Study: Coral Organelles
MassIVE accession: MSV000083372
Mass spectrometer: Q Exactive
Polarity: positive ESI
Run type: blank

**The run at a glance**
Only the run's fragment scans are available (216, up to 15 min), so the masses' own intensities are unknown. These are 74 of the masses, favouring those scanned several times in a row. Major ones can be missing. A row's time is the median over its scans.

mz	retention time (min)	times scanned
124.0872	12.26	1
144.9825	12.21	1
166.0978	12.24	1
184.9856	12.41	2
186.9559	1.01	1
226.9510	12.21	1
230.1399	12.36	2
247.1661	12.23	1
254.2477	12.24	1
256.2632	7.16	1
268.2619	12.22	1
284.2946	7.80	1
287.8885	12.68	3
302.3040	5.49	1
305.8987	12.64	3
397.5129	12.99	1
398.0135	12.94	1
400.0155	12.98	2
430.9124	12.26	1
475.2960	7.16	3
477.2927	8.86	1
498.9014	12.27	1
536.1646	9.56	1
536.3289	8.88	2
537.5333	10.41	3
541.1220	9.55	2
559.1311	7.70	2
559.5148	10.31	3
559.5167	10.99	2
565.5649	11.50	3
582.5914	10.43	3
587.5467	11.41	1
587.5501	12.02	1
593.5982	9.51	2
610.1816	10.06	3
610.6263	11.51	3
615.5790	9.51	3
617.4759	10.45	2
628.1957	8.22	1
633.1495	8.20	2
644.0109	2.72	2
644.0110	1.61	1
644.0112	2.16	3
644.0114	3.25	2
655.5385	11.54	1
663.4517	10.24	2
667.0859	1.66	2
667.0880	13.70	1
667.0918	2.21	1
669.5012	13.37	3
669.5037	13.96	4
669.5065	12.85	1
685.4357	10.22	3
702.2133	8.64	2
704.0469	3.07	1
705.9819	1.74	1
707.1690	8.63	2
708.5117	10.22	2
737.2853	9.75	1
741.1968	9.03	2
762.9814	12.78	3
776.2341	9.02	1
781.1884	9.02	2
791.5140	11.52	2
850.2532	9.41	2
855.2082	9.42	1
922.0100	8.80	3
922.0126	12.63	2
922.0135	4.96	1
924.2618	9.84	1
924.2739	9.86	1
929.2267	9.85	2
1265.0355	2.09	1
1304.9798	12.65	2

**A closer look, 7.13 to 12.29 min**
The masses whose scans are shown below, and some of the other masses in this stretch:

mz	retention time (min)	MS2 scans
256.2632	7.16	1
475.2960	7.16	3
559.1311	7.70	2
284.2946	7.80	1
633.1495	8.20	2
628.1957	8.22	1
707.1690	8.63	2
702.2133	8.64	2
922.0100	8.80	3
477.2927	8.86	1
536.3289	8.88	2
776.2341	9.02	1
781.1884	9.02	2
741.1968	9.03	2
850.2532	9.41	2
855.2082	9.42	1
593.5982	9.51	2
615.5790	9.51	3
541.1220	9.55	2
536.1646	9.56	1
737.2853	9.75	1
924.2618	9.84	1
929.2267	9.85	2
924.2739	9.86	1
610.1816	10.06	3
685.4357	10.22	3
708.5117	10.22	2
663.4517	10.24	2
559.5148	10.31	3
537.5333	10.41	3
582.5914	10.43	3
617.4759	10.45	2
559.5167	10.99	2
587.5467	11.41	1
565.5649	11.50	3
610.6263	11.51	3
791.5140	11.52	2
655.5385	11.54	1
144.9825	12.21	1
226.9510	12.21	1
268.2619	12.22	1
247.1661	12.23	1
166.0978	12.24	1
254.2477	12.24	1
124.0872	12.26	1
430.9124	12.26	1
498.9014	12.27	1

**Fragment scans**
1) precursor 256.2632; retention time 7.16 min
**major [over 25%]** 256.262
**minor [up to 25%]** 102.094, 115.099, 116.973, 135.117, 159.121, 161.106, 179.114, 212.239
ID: Best ion formula, uncertain: C16H34NO+. A better scan would help confirm this.

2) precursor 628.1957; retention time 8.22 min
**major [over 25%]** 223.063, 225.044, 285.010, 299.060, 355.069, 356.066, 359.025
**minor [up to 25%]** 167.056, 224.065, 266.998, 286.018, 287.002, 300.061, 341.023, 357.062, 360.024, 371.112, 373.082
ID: Reads as siloxane background ion. Confidence 0.95.

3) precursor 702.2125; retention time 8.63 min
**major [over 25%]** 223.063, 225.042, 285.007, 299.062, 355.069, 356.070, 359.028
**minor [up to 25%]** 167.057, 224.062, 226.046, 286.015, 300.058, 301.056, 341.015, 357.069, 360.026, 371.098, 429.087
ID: Reads as siloxane background ion. Confidence 0.95.

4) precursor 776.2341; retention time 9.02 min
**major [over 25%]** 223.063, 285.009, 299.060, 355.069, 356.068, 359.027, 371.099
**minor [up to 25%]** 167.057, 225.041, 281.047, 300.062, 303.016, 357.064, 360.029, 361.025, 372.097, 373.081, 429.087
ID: Reads as siloxane background ion. Confidence 0.95.

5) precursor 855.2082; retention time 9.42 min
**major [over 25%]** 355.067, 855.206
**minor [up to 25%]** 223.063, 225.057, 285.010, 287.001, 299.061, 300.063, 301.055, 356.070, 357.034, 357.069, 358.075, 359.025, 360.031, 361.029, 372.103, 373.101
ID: Reads as siloxane background ion. Confidence 0.95.

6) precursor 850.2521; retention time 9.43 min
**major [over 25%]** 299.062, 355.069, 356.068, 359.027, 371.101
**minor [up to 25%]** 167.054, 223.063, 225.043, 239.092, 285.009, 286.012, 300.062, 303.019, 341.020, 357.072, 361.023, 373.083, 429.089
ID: Reads as siloxane background ion. Confidence 0.95.

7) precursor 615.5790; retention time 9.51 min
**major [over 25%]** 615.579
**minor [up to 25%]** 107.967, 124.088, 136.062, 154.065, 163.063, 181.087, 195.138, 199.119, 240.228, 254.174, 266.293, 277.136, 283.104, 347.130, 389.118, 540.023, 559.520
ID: Best ion formula, uncertain: C38H76N2NaO2+. Another ion of the same compound would help confirm this.

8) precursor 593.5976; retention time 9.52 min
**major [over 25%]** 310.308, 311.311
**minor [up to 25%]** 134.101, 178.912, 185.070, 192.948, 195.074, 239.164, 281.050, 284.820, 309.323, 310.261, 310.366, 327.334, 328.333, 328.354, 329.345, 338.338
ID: Best ion formula, uncertain: C38H77N2O2+. A better scan would help confirm this.

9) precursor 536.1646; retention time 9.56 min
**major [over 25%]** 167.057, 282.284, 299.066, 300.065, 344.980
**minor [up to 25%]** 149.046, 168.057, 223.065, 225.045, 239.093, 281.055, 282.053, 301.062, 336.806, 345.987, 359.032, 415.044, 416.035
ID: Reads as siloxane background ion. Confidence 0.95.

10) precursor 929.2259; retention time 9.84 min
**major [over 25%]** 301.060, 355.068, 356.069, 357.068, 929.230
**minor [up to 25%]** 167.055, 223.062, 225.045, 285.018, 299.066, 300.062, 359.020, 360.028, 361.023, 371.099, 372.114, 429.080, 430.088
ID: Reads as siloxane background ion. A better scan would help confirm this. Confidence 0.93.

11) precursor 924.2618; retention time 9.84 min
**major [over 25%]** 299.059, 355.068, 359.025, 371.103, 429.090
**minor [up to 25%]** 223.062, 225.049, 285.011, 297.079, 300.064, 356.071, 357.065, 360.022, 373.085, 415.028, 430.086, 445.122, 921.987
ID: Reads as siloxane background ion. Confidence 0.95.

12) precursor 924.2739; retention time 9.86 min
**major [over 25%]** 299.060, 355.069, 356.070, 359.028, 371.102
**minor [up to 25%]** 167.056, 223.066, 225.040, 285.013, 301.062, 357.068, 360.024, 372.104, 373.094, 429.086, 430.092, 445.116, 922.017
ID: Reads as siloxane background ion. Confidence 0.95.

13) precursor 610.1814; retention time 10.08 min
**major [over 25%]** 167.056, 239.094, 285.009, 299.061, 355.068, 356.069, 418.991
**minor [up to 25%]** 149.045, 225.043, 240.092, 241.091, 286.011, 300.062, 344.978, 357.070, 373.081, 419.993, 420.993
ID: Reads as siloxane background ion. Confidence 0.95.

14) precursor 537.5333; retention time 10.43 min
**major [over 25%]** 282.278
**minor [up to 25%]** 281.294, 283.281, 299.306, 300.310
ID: Tentatively N-[2-(hexadecanoylamino)ethyl]hexadecanamide, CCCCCCCCCCCCCCCC(=O)NCCNC(=O)CCCCCCCCCCCCCCC or a related isomer (C34H68N2O2, [M+H]+). Confidence 0.68. Likely class: Fatty Acyls.
Fragment ions:
299.306: C18H39N2O+
282.278: C18H36NO+

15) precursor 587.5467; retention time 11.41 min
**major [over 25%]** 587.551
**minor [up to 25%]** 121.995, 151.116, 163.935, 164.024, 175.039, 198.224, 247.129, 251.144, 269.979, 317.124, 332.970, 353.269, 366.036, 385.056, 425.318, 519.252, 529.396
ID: Best ion formula, uncertain: C36H72N2NaO2+. Another ion of the same compound would help confirm this.

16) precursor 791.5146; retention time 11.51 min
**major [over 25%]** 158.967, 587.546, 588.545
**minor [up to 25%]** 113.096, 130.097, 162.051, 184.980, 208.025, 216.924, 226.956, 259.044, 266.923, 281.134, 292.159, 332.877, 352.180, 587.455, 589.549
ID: No formula scored well. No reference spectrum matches.

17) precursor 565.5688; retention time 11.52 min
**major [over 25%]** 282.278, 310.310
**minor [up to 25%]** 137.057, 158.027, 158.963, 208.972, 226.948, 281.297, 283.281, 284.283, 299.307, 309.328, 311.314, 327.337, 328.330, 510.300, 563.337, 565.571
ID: Composition C36H73N2O2+; not identified further. A better scan would help confirm this.

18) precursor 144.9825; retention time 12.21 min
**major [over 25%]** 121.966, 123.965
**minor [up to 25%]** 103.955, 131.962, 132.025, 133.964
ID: Reads as inorganic or metal-containing ion. Confidence 0.80.

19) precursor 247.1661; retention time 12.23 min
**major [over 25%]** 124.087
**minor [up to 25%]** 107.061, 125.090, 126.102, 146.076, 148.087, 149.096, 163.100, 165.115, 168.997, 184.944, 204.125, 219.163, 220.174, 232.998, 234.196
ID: Best ion formula, uncertain: C12H19N6+. A better scan would help confirm this. Confidence 0.85.
Fragment ions:
204.125: C10H14N5+ (C2H5N lost)
148.087: C8H10N3+ (C4H9N3 lost)
126.102: C6H12N3+
124.087: C6H10N3+
107.061: C6H7N2+

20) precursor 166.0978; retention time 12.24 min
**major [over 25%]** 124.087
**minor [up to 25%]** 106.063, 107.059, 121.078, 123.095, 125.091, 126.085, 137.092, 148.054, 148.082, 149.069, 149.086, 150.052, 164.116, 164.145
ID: Likely formula C8H11N3O ([M+H]+, ion C8H12N3O+). Confidence 0.92. Likely class: Organonitrogen compounds. A better scan would help confirm this.
Fragment ions:
124.087: C6H10N3+ (C2H2O lost)

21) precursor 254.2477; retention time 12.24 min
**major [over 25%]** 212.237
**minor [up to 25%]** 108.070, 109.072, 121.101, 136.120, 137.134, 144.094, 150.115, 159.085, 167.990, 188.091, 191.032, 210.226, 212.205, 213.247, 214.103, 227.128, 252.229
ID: Likely formula C16H31NO ([M+H]+, ion C16H32NO+). Confidence 0.75.
Fragment ions:
212.237: C14H30N+ (C2H2O lost)
121.101: C9H13+

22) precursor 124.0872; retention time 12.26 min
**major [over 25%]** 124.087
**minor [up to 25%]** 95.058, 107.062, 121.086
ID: Likely formula C6H9N3 ([M+H]+, ion C6H10N3+).

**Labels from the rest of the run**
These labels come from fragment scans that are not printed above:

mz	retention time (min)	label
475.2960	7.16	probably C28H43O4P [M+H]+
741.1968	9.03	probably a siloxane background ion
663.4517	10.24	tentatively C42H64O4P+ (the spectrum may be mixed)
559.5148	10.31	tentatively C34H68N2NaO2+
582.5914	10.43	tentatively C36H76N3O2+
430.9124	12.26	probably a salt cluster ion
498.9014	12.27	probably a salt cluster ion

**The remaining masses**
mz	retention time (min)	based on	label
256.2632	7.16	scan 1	tentatively C16H34NO+
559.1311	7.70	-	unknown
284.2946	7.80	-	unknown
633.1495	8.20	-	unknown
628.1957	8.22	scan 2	probably a siloxane background ion
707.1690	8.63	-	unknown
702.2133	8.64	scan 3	probably a siloxane background ion
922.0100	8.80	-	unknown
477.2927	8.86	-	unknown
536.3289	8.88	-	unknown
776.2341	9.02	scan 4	probably a siloxane background ion
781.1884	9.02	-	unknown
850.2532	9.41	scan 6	probably a siloxane background ion
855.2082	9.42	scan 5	probably a siloxane background ion
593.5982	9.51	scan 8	tentatively C38H77N2O2+
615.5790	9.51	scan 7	tentatively C38H76N2NaO2+
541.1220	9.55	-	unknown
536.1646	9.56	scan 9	probably a siloxane background ion
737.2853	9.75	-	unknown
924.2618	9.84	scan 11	probably a siloxane background ion
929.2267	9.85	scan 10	probably a siloxane background ion
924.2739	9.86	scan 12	probably a siloxane background ion
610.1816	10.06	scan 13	probably a siloxane background ion
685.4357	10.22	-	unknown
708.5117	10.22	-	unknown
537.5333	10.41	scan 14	tentatively N-[2-(hexadecanoylamino)ethyl]hexadecanamide or an isomer, C34H68N2O2 [M+H]+, usually a lab contaminant
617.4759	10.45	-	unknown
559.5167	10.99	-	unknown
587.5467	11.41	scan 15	tentatively C36H72N2NaO2+
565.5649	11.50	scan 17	probably C36H73N2O2+
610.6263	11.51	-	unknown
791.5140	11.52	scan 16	unknown
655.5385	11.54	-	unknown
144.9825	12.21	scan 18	probably an inorganic or metal-containing ion
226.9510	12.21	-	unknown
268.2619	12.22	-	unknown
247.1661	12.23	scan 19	tentatively C12H19N6+
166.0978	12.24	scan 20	probably C8H11N3O [M+H]+
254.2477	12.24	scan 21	probably C16H31NO [M+H]+
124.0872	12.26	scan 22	probably C6H9N3 [M+H]+